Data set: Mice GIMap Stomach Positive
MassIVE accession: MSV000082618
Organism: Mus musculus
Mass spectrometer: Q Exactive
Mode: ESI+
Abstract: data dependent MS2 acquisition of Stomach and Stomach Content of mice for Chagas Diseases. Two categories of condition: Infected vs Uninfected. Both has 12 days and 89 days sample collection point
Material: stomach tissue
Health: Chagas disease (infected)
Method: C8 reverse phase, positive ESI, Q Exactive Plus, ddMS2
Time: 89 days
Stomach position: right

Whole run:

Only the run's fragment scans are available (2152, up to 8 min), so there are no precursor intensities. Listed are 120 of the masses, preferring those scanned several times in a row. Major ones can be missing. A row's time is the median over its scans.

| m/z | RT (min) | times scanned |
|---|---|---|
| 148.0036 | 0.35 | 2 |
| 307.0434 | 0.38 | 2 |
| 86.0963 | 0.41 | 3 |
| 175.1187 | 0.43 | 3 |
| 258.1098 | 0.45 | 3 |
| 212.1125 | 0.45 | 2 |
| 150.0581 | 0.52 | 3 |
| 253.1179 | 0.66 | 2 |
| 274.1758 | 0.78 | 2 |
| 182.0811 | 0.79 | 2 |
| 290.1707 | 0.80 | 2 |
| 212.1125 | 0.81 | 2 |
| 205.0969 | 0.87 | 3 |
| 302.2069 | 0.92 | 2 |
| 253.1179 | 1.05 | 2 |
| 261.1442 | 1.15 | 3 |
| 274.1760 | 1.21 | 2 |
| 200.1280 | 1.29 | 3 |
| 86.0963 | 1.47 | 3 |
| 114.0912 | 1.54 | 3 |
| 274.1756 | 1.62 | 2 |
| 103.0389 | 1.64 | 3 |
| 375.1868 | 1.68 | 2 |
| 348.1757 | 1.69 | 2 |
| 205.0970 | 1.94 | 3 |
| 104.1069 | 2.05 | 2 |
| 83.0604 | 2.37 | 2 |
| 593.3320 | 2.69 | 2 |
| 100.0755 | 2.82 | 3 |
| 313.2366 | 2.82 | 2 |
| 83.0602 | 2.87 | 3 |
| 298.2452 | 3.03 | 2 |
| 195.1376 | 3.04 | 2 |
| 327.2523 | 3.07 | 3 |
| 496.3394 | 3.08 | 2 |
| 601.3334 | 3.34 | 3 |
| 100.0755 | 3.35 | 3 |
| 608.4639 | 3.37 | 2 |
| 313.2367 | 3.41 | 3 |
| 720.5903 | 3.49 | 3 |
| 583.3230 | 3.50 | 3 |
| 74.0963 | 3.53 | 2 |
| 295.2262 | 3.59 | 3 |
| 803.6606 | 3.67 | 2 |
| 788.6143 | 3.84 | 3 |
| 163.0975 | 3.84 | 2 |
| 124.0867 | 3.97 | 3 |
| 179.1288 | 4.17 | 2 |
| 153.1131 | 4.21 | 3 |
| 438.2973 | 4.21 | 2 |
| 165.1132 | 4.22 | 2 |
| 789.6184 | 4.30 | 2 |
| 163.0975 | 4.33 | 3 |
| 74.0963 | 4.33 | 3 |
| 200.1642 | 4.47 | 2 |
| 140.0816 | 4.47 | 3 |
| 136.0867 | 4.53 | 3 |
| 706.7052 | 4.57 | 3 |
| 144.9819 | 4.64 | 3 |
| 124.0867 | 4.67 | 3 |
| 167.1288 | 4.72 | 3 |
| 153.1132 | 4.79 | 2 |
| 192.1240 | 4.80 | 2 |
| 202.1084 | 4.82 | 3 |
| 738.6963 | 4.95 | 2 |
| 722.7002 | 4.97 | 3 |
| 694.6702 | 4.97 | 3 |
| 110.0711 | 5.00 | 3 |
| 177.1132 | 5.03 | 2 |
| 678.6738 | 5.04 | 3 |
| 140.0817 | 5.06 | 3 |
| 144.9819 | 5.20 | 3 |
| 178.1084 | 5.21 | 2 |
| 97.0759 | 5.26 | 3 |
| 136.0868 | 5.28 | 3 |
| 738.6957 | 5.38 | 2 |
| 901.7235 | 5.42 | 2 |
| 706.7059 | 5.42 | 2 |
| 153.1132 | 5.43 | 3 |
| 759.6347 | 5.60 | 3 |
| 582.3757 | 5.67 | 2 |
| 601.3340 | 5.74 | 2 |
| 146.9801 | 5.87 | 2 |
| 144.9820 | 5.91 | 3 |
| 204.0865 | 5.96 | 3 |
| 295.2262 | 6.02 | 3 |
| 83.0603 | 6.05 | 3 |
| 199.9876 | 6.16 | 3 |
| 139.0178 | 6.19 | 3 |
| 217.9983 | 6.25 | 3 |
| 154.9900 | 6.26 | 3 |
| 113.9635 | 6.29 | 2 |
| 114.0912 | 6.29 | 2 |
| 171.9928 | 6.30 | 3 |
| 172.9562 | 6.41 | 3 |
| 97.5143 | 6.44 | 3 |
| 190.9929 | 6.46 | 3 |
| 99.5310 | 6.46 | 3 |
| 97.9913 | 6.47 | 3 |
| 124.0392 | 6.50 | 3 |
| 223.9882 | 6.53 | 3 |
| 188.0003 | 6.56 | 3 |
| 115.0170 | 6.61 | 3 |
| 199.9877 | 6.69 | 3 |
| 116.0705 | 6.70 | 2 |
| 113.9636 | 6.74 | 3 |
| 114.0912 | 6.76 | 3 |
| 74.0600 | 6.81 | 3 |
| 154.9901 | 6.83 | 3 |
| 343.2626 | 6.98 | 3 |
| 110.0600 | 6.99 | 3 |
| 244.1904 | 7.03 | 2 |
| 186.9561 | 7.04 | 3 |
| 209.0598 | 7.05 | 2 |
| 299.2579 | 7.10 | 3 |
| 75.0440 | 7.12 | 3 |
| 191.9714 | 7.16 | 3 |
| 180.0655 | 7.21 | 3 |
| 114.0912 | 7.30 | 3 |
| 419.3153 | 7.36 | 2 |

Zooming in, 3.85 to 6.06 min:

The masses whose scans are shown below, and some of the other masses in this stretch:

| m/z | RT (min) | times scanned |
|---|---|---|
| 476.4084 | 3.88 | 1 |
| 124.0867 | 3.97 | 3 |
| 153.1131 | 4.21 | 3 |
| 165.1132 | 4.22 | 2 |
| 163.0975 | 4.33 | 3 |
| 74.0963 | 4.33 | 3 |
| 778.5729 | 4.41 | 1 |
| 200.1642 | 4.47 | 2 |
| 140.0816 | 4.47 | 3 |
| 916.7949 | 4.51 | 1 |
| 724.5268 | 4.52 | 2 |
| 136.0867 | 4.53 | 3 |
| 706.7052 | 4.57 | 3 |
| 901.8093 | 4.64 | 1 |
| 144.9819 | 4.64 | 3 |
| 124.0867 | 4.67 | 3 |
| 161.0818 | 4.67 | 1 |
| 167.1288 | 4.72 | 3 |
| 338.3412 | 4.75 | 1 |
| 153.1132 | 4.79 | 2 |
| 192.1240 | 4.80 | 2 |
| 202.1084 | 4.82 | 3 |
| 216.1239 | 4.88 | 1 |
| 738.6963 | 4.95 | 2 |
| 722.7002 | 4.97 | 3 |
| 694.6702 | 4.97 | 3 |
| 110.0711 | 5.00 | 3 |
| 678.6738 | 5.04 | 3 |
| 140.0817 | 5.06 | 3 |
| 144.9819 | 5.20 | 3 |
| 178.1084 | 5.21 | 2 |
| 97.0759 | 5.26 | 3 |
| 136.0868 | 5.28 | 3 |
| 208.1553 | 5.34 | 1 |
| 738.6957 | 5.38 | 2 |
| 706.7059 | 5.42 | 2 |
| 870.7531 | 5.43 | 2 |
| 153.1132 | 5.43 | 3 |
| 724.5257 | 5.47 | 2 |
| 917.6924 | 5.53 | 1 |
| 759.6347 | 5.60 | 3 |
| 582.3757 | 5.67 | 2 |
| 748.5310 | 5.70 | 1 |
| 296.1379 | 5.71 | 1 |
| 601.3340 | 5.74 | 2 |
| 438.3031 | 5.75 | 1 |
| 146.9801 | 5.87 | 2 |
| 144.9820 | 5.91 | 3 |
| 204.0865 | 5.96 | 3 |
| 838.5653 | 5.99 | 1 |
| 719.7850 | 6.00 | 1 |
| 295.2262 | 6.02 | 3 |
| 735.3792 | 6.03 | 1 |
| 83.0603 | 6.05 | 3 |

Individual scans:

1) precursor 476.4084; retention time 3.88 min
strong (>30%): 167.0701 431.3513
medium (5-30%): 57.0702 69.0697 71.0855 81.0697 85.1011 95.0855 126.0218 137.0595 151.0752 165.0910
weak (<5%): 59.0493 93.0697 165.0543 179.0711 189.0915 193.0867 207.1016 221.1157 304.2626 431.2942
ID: Neutral losses: C2H7N to 431.3513. Ranked ion formulas (unconfirmed): C30H54NO3+, score 0.89. Assuming C30H54NO3+: assigned ions: 431.3513 C28H47O3+, 189.0915 C12H13O2+, 167.0701 C9H11O3+, 165.0910 C10H13O2+, 165.0543 C9H9O3+, 151.0752 C9H11O2+, 137.0595 C8H9O2+, 95.0855 C7H11+, 85.1011 C6H13+, 81.0697 C6H9+, 71.0855 C5H11+, 69.0697 C5H9+, 59.0493 C3H7O+, 57.0702 C4H9+.

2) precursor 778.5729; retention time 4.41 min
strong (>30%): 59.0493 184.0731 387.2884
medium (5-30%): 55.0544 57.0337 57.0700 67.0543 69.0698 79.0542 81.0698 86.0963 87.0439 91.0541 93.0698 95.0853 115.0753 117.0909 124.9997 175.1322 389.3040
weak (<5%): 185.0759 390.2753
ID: Formula only (level 4): ion C45H81NO7P+; adduct uncertain.
Peaks:
55.0544 C4H7+
57.0337 C3H5O+
57.0700 C4H9+
59.0493 C3H7O+
67.0543 C5H7+
69.0698 C5H9+
79.0542 C6H7+
81.0698 C6H9+
86.0963 C5H12N+
87.0439 C4H7O2+
91.0541 C7H7+
93.0698 C7H9+
95.0853 C7H11+
115.0753 C6H11O2+
117.0909 C6H13O2+
124.9997 C2H6O4P+
175.1322 C9H19O3+
184.0731 C5H15NO4P+
387.2884 C25H39O3+
389.3040 C25H41O3+
390.2753 C20H41NO4P+

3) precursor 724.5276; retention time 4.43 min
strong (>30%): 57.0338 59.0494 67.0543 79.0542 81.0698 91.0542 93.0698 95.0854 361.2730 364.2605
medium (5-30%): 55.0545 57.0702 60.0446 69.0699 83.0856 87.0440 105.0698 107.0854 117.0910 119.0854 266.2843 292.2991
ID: [M+H]+ of PE O-36:5, C41H74NO7P.
Peaks:
55.0545 C4H7+
57.0338 C3H5O+
57.0702 C4H9+
59.0494 C3H7O+
60.0446 C2H6NO+
67.0543 C5H7+
69.0699 C5H9+
79.0542 C6H7+
81.0698 C6H9+
83.0856 C6H11+
87.0440 C4H7O2+
91.0542 C7H7+
93.0698 C7H9+
95.0854 C7H11+
105.0698 C8H9+
107.0854 C8H11+
117.0910 C6H13O2+
119.0854 C9H11+
266.2843 C18H36N+
292.2991 C20H38N+
361.2730 C23H37O3+
364.2605 C18H39NO4P+

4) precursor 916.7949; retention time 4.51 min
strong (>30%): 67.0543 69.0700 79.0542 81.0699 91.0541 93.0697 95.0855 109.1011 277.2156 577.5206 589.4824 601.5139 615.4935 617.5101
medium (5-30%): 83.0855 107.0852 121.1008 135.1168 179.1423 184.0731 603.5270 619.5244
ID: Best ion formula, uncertain: C57H106NO7+.
Peaks:
67.0543 C5H7+
69.0700 C5H9+
79.0542 C6H7+
81.0699 C6H9+
83.0855 C6H11+
91.0541 C7H7+
93.0697 C7H9+
95.0855 C7H11+
107.0852 C8H11+
109.1011 C8H13+
121.1008 C9H13+
135.1168 C10H15+
179.1423 C12H19O+
277.2156 C18H29O2+
577.5206 C37H69O4+
589.4824 C37H65O5+

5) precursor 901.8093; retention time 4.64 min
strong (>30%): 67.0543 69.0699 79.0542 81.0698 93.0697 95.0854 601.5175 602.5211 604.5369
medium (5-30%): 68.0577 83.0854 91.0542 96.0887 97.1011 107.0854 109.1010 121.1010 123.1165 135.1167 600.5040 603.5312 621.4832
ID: Fragments with one fitting formula: 135.1167 C10H15+, 123.1165 C9H15+, 121.1010 C9H13+, 109.1010 C8H13+, 107.0854 C8H11+, 97.1011 C7H13+, 95.0854 C7H11+, 93.0697 C7H9+, 91.0542 C7H7+, 83.0854 C6H11+, 81.0698 C6H9+, 79.0542 C6H7+, 69.0699 C5H9+, 67.0543 C5H7+.

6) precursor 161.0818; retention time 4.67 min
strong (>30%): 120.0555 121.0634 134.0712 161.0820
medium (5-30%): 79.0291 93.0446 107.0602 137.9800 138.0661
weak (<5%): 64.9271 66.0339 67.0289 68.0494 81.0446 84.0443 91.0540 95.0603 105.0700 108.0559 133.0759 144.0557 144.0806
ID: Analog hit: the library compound | CCc1noc(C2CN=CNC2)n1 | [M+H-H2O]+ | delta -2.0157 | -H2. Ion formula C8H9N4+. The formula is firmer than the structure.
Peaks:
79.0291 C4H3N2+ loss of C4H6N2
81.0446 C4H5N2+ loss of C4H4N2
93.0446 C5H5N2+ loss of C3H4N2
95.0603 C5H7N2+ loss of C3H2N2
120.0555 C6H6N3+ loss of C2H3N
121.0634 C6H7N3+•
134.0712 C7H8N3+ loss of HCN
161.0820 precursor

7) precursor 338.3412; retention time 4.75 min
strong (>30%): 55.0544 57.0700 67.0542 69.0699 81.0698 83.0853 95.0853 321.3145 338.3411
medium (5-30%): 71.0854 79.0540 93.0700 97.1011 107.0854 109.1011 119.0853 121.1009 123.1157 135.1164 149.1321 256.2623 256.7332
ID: [M+H]+ of FA 22:1 amide, C22H43NO.
Peaks:
55.0544 C4H7+
57.0700 C4H9+
67.0542 C5H7+
69.0699 C5H9+
71.0854 C5H11+
79.0540 C6H7+
81.0698 C6H9+
83.0853 C6H11+
93.0700 C7H9+
95.0853 C7H11+
97.1011 C7H13+
107.0854 C8H11+
109.1011 C8H13+
119.0853 C9H11+
121.1009 C9H13+
123.1157 C9H15+
135.1164 C10H15+
149.1321 C11H17+
256.2623 C16H34NO+ loss of C6H10
321.3145 C22H41O+ loss of NH3
338.3411 precursor

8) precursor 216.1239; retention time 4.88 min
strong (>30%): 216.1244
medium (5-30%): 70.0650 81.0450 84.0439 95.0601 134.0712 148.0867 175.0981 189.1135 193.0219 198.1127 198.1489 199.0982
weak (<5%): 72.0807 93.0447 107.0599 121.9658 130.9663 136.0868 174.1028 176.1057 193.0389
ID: Composition C11H14N5+; not identified further.
Peaks:
70.0650 C4H8N+
72.0807 C4H10N+
81.0450 C4H5N2+
93.0447 C5H5N2+
95.0601 C5H7N2+
107.0599 C6H7N2+
134.0712 C7H8N3+ loss of C4H6N2
136.0868 C7H10N3+ loss of C4H4N2
148.0867 C8H10N3+ loss of C3H4N2
174.1028 C10H12N3+ loss of CH2N2
175.0981 C9H11N4+ loss of C2H3N
176.1057 C9H12N4+•
189.1135 C10H13N4+ loss of HCN
199.0982 C11H11N4+ loss of NH3
216.1244 precursor

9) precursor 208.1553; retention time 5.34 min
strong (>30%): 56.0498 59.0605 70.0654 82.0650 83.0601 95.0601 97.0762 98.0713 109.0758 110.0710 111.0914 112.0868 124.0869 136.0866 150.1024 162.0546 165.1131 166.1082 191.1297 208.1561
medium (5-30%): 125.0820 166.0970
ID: Best ion formula, uncertain: C10H18N5+.
Peaks:
56.0498 C3H6N+
59.0605 C2H7N2+
70.0654 C4H8N+
82.0650 C5H8N+
83.0601 C4H7N2+
95.0601 C5H7N2+
97.0762 C5H9N2+
98.0713 C4H8N3+
109.0758 C6H9N2+ loss of C4H9N3
110.0710 C5H8N3+ loss of C5H10N2
111.0914 C6H11N2+ loss of C4H7N3
112.0868 C5H10N3+ loss of C5H8N2
124.0869 C6H10N3+ loss of C4H8N2
125.0820 C5H9N4+ loss of C5H9N
136.0866 C7H10N3+ loss of C3H8N2
150.1024 C8H12N3+ loss of C2H6N2
165.1131 C8H13N4+ loss of C2H5N
166.1082 C7H12N5+ loss of C3H6
191.1297 C10H15N4+ loss of NH3
208.1561 precursor

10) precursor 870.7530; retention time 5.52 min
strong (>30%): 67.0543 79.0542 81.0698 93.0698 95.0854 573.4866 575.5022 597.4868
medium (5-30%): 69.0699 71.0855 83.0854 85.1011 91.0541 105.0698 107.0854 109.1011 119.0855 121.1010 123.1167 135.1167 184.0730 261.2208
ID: Lipid: TG 52:5 (C55H96O6, [M+NH4]+).
Peaks:
67.0543 C5H7+
69.0699 C5H9+
71.0855 C5H11+
79.0542 C6H7+
81.0698 C6H9+
83.0854 C6H11+
85.1011 C6H13+
91.0541 C7H7+
93.0698 C7H9+
95.0854 C7H11+
105.0698 C8H9+
107.0854 C8H11+
109.1011 C8H13+
119.0855 C9H11+
121.1010 C9H13+
123.1167 C9H15+
135.1167 C10H15+
261.2208 C18H29O+
573.4866 C37H65O4+
575.5022 C37H67O4+
597.4868 C39H65O4+

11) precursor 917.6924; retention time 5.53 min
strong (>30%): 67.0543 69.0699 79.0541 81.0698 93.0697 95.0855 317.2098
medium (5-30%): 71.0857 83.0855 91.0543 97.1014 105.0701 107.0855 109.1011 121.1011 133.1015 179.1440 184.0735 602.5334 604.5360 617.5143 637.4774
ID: [M+H]+ of C51H96O13; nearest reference CC(C)=CCCC(C)(O)CCCC(C)(O)CCCC(C)(O)CCCC(C)(O)CCCC(C)(O)CCCC(C)(O)C(O)CCC(C)=CCCC(C)=CCOC1OC(CO)C(O)C(O)C1O, or a close isomer. Compound class: Lipids and lipid-like molecules / Prenol lipids.
Peaks:
67.0543 C5H7+
69.0699 C5H9+
79.0541 C6H7+
81.0698 C6H9+
83.0855 C6H11+
91.0543 C7H7+
93.0697 C7H9+
95.0855 C7H11+
97.1014 C7H13+
105.0701 C8H9+
107.0855 C8H11+
109.1011 C8H13+
121.1011 C9H13+
133.1015 C10H13+

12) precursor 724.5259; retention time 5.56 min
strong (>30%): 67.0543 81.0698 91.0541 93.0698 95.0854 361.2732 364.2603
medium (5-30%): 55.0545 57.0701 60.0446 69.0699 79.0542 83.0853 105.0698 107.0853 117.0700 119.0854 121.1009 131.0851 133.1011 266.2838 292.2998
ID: [M+H]+ of PE O-36:5, C41H74NO7P.
Peaks:
55.0545 C4H7+
57.0701 C4H9+
60.0446 C2H6NO+
67.0543 C5H7+
69.0699 C5H9+
79.0542 C6H7+
81.0698 C6H9+
83.0853 C6H11+
91.0541 C7H7+
93.0698 C7H9+
95.0854 C7H11+
105.0698 C8H9+
107.0853 C8H11+
117.0700 C9H9+
119.0854 C9H11+
121.1009 C9H13+
131.0851 C10H11+
133.1011 C10H13+
266.2838 C18H36N+
292.2998 C20H38N+
361.2732 C23H37O3+
364.2603 C18H39NO4P+

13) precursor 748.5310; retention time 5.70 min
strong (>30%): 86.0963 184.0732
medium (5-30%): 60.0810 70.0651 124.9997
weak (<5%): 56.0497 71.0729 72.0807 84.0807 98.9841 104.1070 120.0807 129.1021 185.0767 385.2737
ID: Fragments with one fitting formula: 86.0963 C5H12N+, 70.0651 C4H8N+, 60.0810 C3H10N+.

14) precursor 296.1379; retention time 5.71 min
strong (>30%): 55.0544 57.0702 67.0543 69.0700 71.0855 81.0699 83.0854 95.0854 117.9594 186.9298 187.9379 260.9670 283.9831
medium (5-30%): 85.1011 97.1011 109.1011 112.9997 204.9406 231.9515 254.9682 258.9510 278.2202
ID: Fragments with one fitting formula: 109.1011 C8H13+, 97.1011 C7H13+, 95.0854 C7H11+, 85.1011 C6H13+, 83.0854 C6H11+, 81.0699 C6H9+, 71.0855 C5H11+, 69.0700 C5H9+, 67.0543 C5H7+, 57.0702 C4H9+, 55.0544 C4H7+.

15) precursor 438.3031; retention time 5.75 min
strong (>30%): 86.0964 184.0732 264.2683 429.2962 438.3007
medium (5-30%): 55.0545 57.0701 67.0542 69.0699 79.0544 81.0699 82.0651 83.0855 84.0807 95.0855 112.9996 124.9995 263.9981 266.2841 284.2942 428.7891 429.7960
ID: Fragments with one fitting formula: 95.0855 C7H11+, 86.0964 C5H12N+, 84.0807 C5H10N+, 83.0855 C6H11+, 82.0651 C5H8N+, 81.0699 C6H9+, 79.0544 C6H7+, 69.0699 C5H9+, 67.0542 C5H7+, 57.0701 C4H9+, 55.0545 C4H7+.

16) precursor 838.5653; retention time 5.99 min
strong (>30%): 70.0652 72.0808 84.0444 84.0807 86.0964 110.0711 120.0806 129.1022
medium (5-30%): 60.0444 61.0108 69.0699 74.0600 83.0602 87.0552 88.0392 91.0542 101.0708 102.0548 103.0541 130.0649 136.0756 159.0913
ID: Fragments with one fitting formula: 159.0913 C10H11N2+, 136.0756 C8H10NO+, 130.0649 C9H8N+, 129.1022 C6H13N2O+, 120.0806 C8H10N+, 110.0711 C5H8N3+, 103.0541 C8H7+, 102.0548 C4H8NO2+, 101.0708 C4H9N2O+, 91.0542 C7H7+, 88.0392 C3H6NO2+, 87.0552 C3H7N2O+, 86.0964 C5H12N+, 84.0807 C5H10N+, 84.0444 C4H6NO+, 83.0602 C4H7N2+, 74.0600 C3H8NO+, 72.0808 C4H10N+, 70.0652 C4H8N+, 69.0699 C5H9+, 60.0444 C2H6NO+. Commonly read as 136.0756 (tyrosine immonium), 120.0806 (phenylalanine immonium), 110.0711 (histidine immonium), though other structures fit.

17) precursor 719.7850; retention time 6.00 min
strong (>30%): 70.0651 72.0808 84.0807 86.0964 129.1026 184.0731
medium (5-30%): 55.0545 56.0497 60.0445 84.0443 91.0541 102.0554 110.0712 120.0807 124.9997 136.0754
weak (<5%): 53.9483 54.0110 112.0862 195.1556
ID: Fragments with one fitting formula: 136.0754 C8H10NO+, 129.1026 C6H13N2O+, 120.0807 C8H10N+, 110.0712 C5H8N3+, 102.0554 C4H8NO2+, 91.0541 C7H7+, 86.0964 C5H12N+, 84.0807 C5H10N+, 84.0443 C4H6NO+, 72.0808 C4H10N+, 70.0651 C4H8N+, 60.0445 C2H6NO+, 56.0497 C3H6N+, 55.0545 C4H7+. Commonly read as 120.0807 (phenylalanine immonium), 110.0712 (histidine immonium), 84.0807 (lysine or pipecolate immonium), though other structures fit.

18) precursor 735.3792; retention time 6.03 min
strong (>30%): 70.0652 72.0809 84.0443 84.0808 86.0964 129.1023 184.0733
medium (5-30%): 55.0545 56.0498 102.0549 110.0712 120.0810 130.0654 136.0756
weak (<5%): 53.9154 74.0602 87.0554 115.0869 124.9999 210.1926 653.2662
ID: Fragments with one fitting formula: 136.0756 C8H10NO+, 130.0654 C9H8N+, 129.1023 C6H13N2O+, 120.0810 C8H10N+, 110.0712 C5H8N3+, 102.0549 C4H8NO2+, 86.0964 C5H12N+, 84.0808 C5H10N+, 84.0443 C4H6NO+, 72.0809 C4H10N+, 70.0652 C4H8N+, 56.0498 C3H6N+, 55.0545 C4H7+. Commonly read as 120.0810 (phenylalanine immonium), 110.0712 (histidine immonium), 84.0808 (lysine or pipecolate immonium), though other structures fit.

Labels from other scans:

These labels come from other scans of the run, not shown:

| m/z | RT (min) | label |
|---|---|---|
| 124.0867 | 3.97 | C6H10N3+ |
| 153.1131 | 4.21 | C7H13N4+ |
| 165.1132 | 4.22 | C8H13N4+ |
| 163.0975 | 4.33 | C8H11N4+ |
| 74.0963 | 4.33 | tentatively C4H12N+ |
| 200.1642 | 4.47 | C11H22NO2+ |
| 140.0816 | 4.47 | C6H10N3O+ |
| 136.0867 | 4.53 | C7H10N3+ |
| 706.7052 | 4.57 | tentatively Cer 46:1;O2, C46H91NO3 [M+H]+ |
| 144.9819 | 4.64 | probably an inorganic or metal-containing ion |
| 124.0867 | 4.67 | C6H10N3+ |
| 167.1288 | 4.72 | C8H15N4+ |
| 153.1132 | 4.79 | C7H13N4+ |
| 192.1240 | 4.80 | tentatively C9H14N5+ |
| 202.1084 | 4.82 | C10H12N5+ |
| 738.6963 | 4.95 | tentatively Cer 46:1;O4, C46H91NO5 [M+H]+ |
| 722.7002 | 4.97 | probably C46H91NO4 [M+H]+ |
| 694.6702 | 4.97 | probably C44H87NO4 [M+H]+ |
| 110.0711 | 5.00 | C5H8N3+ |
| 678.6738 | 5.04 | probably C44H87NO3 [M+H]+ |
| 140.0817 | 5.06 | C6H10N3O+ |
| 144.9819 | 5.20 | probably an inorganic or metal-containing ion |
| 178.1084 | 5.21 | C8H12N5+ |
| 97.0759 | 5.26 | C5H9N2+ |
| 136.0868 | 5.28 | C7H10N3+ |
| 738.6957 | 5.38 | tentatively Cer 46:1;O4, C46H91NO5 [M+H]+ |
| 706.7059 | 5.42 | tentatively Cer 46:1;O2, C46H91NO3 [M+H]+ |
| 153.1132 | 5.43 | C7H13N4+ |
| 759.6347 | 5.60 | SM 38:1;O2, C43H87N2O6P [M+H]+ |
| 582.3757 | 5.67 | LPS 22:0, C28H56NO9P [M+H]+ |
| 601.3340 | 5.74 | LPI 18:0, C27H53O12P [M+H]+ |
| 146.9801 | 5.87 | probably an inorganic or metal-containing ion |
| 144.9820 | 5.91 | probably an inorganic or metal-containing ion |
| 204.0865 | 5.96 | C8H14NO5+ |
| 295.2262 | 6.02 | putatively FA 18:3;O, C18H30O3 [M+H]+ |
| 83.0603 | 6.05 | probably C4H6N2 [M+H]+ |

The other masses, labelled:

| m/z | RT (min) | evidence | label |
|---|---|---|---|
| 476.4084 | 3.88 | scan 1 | unknown |
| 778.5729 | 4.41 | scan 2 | C45H81NO7P+ |
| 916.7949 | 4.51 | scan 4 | tentatively C57H106NO7+ |
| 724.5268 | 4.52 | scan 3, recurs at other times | PE O-36:5, C41H74NO7P [M+H]+ (perhaps background, or a peak's tail) |
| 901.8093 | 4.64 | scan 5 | unknown |
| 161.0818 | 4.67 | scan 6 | C8H9N4+ |
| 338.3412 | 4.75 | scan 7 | FA 22:1 amide, C22H43NO [M+H]+, usually a lab contaminant |
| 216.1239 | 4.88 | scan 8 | C11H14N5+ |
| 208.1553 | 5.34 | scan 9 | tentatively C10H18N5+ |
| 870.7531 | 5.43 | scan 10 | TG 52:5, C55H96O6 [M+NH4]+ |
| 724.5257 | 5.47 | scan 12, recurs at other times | PE O-36:5, C41H74NO7P [M+H]+ (perhaps background, or a peak's tail) |
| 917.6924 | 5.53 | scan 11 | tentatively CC(C)=CCCC(C)(O)CCCC(C)(O)CCCC(C)(O)CCCC(C)(O)CCCC(C)(O)CCCC(C)(O)C(O)CCC(C)=CCCC(C)=CCOC1OC(CO)C(O)C(O)C1O or an isomer, C51H96O13 [M+H]+ |
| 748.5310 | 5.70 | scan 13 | unknown |
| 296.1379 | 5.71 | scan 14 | unknown |
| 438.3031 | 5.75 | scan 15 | unknown |
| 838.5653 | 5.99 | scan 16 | unknown |
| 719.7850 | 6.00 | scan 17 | unknown |
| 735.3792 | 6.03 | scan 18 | unknown |